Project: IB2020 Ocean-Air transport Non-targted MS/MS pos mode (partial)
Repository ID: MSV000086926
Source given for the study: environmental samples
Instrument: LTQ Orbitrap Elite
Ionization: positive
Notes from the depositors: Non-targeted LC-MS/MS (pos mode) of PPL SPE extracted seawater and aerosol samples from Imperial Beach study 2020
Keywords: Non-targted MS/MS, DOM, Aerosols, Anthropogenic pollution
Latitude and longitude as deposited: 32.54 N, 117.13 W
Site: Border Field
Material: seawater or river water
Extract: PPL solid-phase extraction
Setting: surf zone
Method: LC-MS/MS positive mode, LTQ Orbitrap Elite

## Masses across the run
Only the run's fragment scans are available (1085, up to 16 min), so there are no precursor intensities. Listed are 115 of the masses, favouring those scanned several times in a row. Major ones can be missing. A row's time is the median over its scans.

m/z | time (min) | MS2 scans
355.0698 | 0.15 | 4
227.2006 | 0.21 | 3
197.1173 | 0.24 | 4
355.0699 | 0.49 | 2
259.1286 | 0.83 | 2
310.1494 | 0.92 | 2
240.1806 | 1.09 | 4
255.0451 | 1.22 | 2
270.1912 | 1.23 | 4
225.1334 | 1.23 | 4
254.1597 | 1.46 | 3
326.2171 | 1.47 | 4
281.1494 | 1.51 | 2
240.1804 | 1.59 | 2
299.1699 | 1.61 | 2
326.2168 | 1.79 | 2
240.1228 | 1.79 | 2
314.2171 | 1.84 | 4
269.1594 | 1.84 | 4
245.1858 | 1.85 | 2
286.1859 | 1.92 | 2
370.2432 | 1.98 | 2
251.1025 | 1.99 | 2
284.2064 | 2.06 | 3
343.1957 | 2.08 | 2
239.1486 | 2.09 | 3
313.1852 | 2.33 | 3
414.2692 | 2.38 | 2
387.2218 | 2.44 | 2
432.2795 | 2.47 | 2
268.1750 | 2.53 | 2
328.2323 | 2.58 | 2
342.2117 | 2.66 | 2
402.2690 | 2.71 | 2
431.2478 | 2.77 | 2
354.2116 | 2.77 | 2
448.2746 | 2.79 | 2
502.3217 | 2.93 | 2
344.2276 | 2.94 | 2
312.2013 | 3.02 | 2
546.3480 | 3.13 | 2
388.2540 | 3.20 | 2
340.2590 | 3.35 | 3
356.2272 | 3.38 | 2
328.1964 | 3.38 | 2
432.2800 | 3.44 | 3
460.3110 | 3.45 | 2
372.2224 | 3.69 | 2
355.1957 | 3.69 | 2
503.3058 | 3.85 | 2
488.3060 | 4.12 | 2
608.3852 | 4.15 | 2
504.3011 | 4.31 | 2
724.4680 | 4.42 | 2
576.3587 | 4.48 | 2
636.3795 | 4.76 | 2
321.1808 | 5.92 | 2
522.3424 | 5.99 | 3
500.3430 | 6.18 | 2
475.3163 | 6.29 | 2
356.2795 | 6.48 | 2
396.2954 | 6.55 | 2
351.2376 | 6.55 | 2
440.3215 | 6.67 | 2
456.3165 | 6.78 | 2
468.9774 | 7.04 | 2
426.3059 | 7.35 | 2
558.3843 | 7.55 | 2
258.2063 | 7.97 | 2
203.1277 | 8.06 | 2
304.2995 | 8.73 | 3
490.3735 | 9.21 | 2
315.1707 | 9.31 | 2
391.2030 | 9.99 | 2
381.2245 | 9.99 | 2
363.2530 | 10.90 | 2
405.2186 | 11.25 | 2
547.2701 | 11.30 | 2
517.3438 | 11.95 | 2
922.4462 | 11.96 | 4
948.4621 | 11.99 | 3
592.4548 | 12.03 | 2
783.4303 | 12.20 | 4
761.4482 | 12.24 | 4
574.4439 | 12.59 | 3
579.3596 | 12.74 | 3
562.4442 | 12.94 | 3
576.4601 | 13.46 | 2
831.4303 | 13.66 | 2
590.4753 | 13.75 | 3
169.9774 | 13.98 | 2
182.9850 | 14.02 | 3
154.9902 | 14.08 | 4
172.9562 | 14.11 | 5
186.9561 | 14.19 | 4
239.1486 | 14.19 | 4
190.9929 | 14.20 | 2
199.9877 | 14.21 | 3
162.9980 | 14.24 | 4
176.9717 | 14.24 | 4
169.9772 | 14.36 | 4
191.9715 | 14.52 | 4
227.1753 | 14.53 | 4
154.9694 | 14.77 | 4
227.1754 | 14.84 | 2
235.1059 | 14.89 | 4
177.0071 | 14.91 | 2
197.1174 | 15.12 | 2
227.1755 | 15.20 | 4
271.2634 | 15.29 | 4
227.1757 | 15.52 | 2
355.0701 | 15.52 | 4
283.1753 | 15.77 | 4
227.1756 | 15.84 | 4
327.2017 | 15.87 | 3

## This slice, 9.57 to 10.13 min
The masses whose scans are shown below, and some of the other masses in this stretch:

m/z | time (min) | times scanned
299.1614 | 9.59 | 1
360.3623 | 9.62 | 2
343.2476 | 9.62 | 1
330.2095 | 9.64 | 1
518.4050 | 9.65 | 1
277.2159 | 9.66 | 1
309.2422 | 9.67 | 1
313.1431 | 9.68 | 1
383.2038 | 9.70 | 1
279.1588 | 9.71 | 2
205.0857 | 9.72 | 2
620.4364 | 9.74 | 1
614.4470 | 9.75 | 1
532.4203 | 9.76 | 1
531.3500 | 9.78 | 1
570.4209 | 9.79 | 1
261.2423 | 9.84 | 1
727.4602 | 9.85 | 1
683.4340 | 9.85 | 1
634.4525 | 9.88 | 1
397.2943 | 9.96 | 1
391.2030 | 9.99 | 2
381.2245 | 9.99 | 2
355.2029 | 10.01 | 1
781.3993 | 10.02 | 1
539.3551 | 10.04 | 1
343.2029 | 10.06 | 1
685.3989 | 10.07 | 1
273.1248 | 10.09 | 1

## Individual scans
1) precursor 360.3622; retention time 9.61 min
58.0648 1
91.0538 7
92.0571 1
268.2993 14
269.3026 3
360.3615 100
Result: Cetalkonium, CCCCCCCCCCCCCCCC[N+](C)(C)Cc1ccccc1 or a close isomer (C25H46N, [M]+).
Peak formulas, by exact mass:
  360.3615 precursor
  268.2993 C18H38N+ loss of C7H8
  91.0538 C7H7+
  58.0648 C3H8N+

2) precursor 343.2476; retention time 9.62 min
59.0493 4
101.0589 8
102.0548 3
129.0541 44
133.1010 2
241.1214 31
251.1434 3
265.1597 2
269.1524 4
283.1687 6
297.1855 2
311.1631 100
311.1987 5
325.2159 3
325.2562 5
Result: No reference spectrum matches. Formula: undetermined. Fragments with one fitting formula: 129.0541 C6H9O3+, 101.0589 C5H9O2+.

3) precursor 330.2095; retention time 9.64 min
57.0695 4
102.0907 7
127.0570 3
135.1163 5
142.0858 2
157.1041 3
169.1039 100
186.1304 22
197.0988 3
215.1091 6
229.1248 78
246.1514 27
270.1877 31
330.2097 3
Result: Likely formula C17H31NO3S ([M+H]+, ion C17H32NO3S+).
Peak formulas, by exact mass:
  330.2097 precursor
  270.1877 C15H28NOS+ loss of C2H4O2
  246.1514 C12H24NO2S+ loss of C5H8O
  229.1248 C12H21O2S+
  215.1091 C11H19O2S+
  186.1304 C10H20NS+
  169.1039 C10H17S+
  135.1163 C10H15+
  102.0907 C5H12NO+
  57.0695 C4H9+

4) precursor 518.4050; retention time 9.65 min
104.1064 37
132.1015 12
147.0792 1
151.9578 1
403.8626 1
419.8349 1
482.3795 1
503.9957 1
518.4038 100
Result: [M+H]+ of C28H55NO7; a weak lead is LDGCC 18:0, CCCCCCCCCCCCCCCCCC(=O)OCC(O)COC(OCC[N+](C)(C)C)C(=O)[O-] or something close to it.
Peak formulas, by exact mass:
  518.4038 precursor
  132.1015 C6H14NO2+
  104.1064 C5H14NO+

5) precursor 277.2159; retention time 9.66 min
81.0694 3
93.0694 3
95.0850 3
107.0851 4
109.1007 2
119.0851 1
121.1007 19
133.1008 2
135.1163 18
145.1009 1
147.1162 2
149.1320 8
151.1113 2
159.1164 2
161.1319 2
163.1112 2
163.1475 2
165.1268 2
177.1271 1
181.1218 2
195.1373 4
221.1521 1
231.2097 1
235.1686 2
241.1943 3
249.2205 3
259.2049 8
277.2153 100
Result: Composition C18H29O2+; not identified further. Class: Fatty Acyls.
Peak formulas, by exact mass:
  277.2153 precursor
  259.2049 C18H27O+ loss of H2O
  249.2205 C17H29O+ loss of CO
  241.1943 C18H25+ loss of 2 H2O
  235.1686 C15H23O2+ loss of C3H6
  231.2097 C17H27+ loss of CH2O2
  221.1521 C14H21O2+ loss of C4H8
  195.1373 C12H19O2+ loss of C6H10
  181.1218 C11H17O2+ loss of C7H12
  177.1271 C12H17O+
  165.1268 C11H17O+
  163.1475 C12H19+
  163.1112 C11H15O+
  161.1319 C12H17+
  159.1164 C12H15+
  151.1113 C10H15O+
  149.1320 C11H17+
  147.1162 C11H15+
  145.1009 C11H13+
  135.1163 C10H15+
  133.1008 C10H13+
  121.1007 C9H13+
  119.0851 C9H11+
  109.1007 C8H13+
  107.0851 C8H11+
  95.0850 C7H11+
  93.0694 C7H9+
  81.0694 C6H9+

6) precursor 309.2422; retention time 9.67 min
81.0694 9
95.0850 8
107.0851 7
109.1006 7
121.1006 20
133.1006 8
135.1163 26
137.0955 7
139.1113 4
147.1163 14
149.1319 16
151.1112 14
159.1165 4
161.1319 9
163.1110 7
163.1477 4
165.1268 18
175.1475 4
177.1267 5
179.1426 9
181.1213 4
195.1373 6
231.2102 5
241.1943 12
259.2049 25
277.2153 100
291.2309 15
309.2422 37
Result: Tentatively the lipid FA 18:3;O methyl ester (C19H32O3, [M+H]+).
Peak formulas, by exact mass:
  309.2422 precursor
  291.2309 C19H31O2+ loss of H2O
  277.2153 C18H29O2+ loss of CH4O
  259.2049 C18H27O+
  241.1943 C18H25+
  231.2102 C17H27+ loss of C2H6O3
  195.1373 C12H19O2+
  181.1213 C11H17O2+
  179.1426 C12H19O+
  177.1267 C12H17O+
  175.1475 C13H19+
  165.1268 C11H17O+
  163.1477 C12H19+
  163.1110 C11H15O+
  161.1319 C12H17+
  159.1165 C12H15+
  151.1112 C10H15O+
  149.1319 C11H17+
  147.1163 C11H15+
  139.1113 C9H15O+
  137.0955 C9H13O+
  135.1163 C10H15+
  133.1006 C10H13+
  121.1006 C9H13+
  109.1006 C8H13+
  107.0851 C8H11+
  95.0850 C7H11+
  81.0694 C6H9+

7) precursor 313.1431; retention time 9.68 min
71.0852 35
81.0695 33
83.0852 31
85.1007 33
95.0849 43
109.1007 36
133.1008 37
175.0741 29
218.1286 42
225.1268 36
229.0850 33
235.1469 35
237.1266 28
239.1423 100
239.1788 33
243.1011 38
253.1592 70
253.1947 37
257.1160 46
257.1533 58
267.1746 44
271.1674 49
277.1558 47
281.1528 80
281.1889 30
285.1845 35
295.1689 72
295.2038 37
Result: Composition C19H21O4+; not identified further.
Peak formulas, by exact mass:
  257.1533 C17H21O2+ loss of C2O2
  257.1160 C16H17O3+ loss of C3H4O
  243.1011 C15H15O3+ loss of C4H6O
  239.1423 C17H19O+ loss of C2H2O3
  237.1266 C17H17O+ loss of C2H4O3
  235.1469 C18H19+ loss of CH2O4
  229.0850 C14H13O3+ loss of C5H8O
  225.1268 C16H17O+ loss of C3H4O3
  218.1286 C14H18O2+•
  175.0741 C11H11O2+
  133.1008 C10H13+
  109.1007 C8H13+
  95.0849 C7H11+
  85.1007 C6H13+
  83.0852 C6H11+
  81.0695 C6H9+
  71.0852 C5H11+

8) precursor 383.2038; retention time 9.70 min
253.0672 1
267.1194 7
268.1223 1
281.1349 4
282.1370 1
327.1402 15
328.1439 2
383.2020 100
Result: [M+Na]+ of C18H32O7, probably Tributyl citrate, CCCCOC(=O)CC(O)(CC(=O)OCCCC)C(=O)OCCCC.
Chance of each structure for C18H32O7 [M+Na]+:
  Tributyl citrate, CCCCOC(=O)CC(O)(CC(=O)OCCCC)C(=O)OCCCC, p=0.86
  tris(2-methylpropyl) 2-hydroxypropane-1,2,3-tricarboxylate, CC(C)COC(=O)CC(O)(CC(=O)OCC(C)C)C(=O)OCC(C)C, p=0.06
  something else, p=0.08
Peak formulas, by exact mass:
  383.2020 precursor
  327.1402 C14H24NaO7+ loss of C4H8
  281.1349 C13H22NaO5+
  267.1194 C12H20NaO5+
  253.0672 C10H14NaO6+

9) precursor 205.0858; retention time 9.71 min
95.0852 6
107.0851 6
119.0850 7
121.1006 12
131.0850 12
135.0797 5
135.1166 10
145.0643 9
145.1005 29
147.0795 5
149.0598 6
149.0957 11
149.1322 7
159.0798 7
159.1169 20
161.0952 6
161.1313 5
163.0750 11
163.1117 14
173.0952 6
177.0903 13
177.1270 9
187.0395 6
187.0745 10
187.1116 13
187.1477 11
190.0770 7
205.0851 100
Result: Composition C12H13O3+; not identified further. Possibly formed in the source.
Peak formulas, by exact mass:
  205.0851 precursor
  187.0745 C12H11O2+ loss of H2O
  177.0903 C11H13O2+ loss of CO
  163.0750 C10H11O2+ loss of C2H2O
  161.0952 C11H13O+ loss of CO2
  159.0798 C11H11O+ loss of CH2O2
  149.0957 C10H13O+ loss of C2O2
  149.0598 C9H9O2+ loss of C3H4O
  147.0795 C10H11O+ loss of C2H2O2
  145.0643 C10H9O+ loss of C2H4O2
  135.0797 C9H11O+ loss of C3H2O2
  131.0850 C10H11+ loss of C2H2O3
  121.1006 C9H13+ loss of C3O3
  119.0850 C9H11+ loss of C3H2O3
  107.0851 C8H11+ loss of C4H2O3

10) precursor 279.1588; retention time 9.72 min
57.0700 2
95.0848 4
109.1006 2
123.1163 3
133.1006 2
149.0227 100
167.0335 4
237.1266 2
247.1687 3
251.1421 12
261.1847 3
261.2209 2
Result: Likely formula C16H22O4 ([M+H]+, ion C16H23O4+).
Peak formulas, by exact mass:
  149.0227 C8H5O3+

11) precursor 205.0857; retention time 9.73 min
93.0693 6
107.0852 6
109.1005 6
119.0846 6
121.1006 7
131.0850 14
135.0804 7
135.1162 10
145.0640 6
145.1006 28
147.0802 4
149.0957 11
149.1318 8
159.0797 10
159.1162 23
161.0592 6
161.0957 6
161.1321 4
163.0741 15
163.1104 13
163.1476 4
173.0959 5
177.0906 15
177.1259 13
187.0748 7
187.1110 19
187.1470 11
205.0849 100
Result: Composition C12H13O3+; not identified further. Possibly formed in the source.
Peak formulas, by exact mass:
  205.0849 precursor
  187.0748 C12H11O2+ loss of H2O
  177.0906 C11H13O2+ loss of CO
  163.0741 C10H11O2+ loss of C2H2O
  161.0957 C11H13O+ loss of CO2
  161.0592 C10H9O2+ loss of C2H4O
  159.0797 C11H11O+ loss of CH2O2
  149.0957 C10H13O+ loss of C2O2
  147.0802 C10H11O+ loss of C2H2O2
  145.0640 C10H9O+ loss of C2H4O2
  135.0804 C9H11O+ loss of C3H2O2
  131.0850 C10H11+ loss of C2H2O3
  121.1006 C9H13+ loss of C3O3
  119.0846 C9H11+ loss of C3H2O3
  107.0852 C8H11+ loss of C4H2O3
  93.0693 C7H9+

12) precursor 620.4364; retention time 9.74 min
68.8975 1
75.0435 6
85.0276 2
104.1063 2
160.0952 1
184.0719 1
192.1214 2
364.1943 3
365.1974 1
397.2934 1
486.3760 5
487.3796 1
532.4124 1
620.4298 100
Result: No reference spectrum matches. Formula: undetermined. Fragments with one fitting formula: 104.1063 C5H14NO+, 85.0276 C4H5O2+, 75.0435 C3H7O2+.

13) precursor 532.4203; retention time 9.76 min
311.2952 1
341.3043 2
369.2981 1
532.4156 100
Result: Ion formula probably C29H58NO7+.
Peak formulas, by exact mass:
  532.4156 precursor
  369.2981 C22H41O4+
  341.3043 C21H41O3+

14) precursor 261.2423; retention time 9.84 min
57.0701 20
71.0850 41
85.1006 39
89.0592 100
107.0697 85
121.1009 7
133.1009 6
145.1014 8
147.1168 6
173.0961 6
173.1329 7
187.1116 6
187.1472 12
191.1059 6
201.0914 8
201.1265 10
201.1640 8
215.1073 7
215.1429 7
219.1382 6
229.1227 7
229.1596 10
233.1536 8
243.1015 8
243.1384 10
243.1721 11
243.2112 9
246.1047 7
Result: Ion formula probably C15H33O3+. The call may need more than this one scan.
Chance of each structure for C15H32O3 [M+H]+:
  1-[2-(2-methoxyethoxy)ethoxy]decane, CCCCCCCCCCOCCOCCOC, p=0.32
  something else, p=0.68
Peak formulas, by exact mass:
  121.1009 C9H13+
  107.0697 C4H11O3+
  85.1006 C6H13+
  71.0850 C5H11+
  57.0701 C4H9+

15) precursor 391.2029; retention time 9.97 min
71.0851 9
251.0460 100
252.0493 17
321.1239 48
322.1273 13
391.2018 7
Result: Likely formula C22H31O4P ([M+H]+, ion C22H32O4P+).
Chance of each structure for C22H31O4P [M+H]+:
  bis[4-(2-methylbutan-2-yl)phenyl] hydrogen phosphate, CCC(C)(C)c1ccc(OP(=O)(O)Oc2ccc(C(C)(C)CC)cc2)cc1, p=0.21
  Isodecyl diphenyl phosphate, CC(C)CCCCCCCOP(=O)(Oc1ccccc1)Oc1ccccc1, p=0.04
  something else, p=0.75
Peak formulas, by exact mass:
  391.2018 precursor
  321.1239 C17H22O4P+ loss of C5H10
  251.0460 C12H12O4P+
  71.0851 C5H11+

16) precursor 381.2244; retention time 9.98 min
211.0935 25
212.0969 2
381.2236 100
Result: Ion formula probably C19H34NaO6+.
Peak formulas, by exact mass:
  381.2236 precursor
  211.0935 C9H16NaO4+

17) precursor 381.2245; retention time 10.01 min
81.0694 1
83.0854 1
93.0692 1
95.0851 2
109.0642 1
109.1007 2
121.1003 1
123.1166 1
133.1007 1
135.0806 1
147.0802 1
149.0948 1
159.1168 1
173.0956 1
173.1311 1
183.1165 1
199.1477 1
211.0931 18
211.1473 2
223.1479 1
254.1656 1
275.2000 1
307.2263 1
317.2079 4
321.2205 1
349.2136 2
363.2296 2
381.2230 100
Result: Ion formula probably C19H34NaO6+. A better scan would help confirm this.
Peak formulas, by exact mass:
  381.2230 precursor
  317.2079 C18H30NaO3+ loss of CH2O2 + H2O
  307.2263 C19H31O3+
  275.2000 C18H27O2+
  223.1479 C17H19+
  211.1473 C16H19+
  211.0931 C9H16NaO4+
  199.1477 C15H19+
  183.1165 C14H15+
  173.1311 C13H17+
  173.0956 C12H13O+
  159.1168 C12H15+
  149.0948 C10H13O+
  147.0802 C10H11O+
  135.0806 C9H11O+
  133.1007 C10H13+
  123.1166 C9H15+
  121.1003 C9H13+
  109.1007 C8H13+
  109.0642 C7H9O+
  95.0851 C7H11+
  93.0692 C7H9+
  83.0854 C6H11+
  81.0694 C6H9+

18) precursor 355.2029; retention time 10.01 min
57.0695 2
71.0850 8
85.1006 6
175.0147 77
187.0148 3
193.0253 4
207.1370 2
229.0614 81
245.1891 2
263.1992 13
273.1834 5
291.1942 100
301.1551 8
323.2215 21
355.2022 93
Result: Likely formula C19H31O4P ([M+H]+, ion C19H32O4P+). A better scan would help confirm this.
Peak formulas, by exact mass:
  355.2022 precursor
  301.1551 C15H26O4P+ loss of C4H6
  229.0614 C10H14O4P+
  175.0147 C6H8O4P+
  85.1006 C6H13+
  71.0850 C5H11+

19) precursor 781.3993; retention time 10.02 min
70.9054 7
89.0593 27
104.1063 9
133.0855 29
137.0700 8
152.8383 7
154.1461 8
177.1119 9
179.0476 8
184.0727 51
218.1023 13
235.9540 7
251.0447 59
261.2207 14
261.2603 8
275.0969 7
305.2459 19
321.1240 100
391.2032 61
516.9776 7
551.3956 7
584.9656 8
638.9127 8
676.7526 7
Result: Comes out with scan 15, and the two masses fit one molecule, C22H31O4P, as [M+H]+ there and [2M+H]+ here. From this scan alone: Possibly a dimer of the ion at 391.2032. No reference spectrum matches. Formula: undetermined. Fragments with one fitting formula: 137.0700 C7H9N2O+, 133.0855 C6H13O3+, 104.1063 C5H14NO+, 89.0593 C4H9O2+.

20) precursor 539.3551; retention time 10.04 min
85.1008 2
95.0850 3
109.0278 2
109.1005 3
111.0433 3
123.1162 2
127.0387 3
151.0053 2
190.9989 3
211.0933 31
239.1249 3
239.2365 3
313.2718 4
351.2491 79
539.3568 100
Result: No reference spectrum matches. Tentative formulas, best first: C28H52NaO8+, score 0.18.

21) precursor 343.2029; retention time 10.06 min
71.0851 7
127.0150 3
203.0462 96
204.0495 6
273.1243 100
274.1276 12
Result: Likely formula C18H31O4P ([M+H]+, ion C18H32O4P+).
Chance of each structure for C18H31O4P [M+H]+:
  CCC(C)(C)c1ccc(OP(=O)(OC)OC)c(C(C)(C)CC)c1 (in silico), p=0.20
  something else, p=0.80
Peak formulas, by exact mass:
  273.1243 C13H22O4P+ loss of C5H10
  203.0462 C8H12O4P+
  71.0851 C5H11+

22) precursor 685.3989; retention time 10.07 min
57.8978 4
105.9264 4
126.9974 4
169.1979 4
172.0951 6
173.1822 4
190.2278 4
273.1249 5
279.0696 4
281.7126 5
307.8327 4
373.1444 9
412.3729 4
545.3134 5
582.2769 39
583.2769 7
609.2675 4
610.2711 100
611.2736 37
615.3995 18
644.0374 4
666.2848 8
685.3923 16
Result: Ion formula probably C36H63O8P2+. Another ion of the same compound would help confirm this.

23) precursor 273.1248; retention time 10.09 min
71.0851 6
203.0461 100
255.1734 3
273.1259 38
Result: Ion formula probably C15H22KO2+. Another ion of the same compound would help confirm this.
Peak formulas, by exact mass:
  273.1259 precursor
  203.0461 C10H12KO2+ loss of C5H10
  71.0851 C5H11+

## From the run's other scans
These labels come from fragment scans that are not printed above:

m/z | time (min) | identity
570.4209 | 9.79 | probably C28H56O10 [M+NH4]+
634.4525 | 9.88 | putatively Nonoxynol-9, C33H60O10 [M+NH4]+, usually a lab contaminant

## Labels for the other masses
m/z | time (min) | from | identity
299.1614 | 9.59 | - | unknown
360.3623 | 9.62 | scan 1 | Cetalkonium or an isomer, C25H46N [M]+, usually a lab contaminant
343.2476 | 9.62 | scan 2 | unknown
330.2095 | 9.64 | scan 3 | probably C17H31NO3S [M+H]+
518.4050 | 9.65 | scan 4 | tentatively LDGCC 18:0 or an isomer, C28H55NO7 [M+H]+
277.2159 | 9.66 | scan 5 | C18H29O2+
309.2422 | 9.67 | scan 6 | tentatively FA 18:3;O methyl ester, C19H32O3 [M+H]+
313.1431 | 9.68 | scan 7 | C19H21O4+
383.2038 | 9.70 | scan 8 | likely Tributyl citrate, C18H32O7 [M+Na]+, usually a lab contaminant
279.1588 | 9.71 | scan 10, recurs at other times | probably C16H22O4 [M+H]+ (perhaps background, or a peak's tail)
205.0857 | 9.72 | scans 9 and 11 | C12H13O3+
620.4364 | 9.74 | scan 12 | unknown
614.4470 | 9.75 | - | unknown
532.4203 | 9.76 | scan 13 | tentatively C29H58NO7+
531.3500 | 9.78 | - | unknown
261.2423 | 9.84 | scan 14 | tentatively C15H33O3+
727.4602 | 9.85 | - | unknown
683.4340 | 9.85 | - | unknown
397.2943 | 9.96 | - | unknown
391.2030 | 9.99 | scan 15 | probably C22H31O4P [M+H]+
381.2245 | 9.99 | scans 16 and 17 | tentatively C19H34NaO6+
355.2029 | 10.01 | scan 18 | probably C19H31O4P [M+H]+
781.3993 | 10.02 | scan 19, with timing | probably [2M+H]+ of the molecule that gives 391.2030 (C22H31O4P)
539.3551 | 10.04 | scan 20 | unknown
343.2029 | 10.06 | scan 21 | probably C18H31O4P [M+H]+
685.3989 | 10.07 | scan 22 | tentatively C36H63O8P2+
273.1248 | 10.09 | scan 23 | tentatively C15H22KO2+

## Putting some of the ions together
- At 9.99 min, 2 masses probably come from one molecule, C22H31O4P: 391.2030 [M+H]+ and 781.3993 [2M+H]+.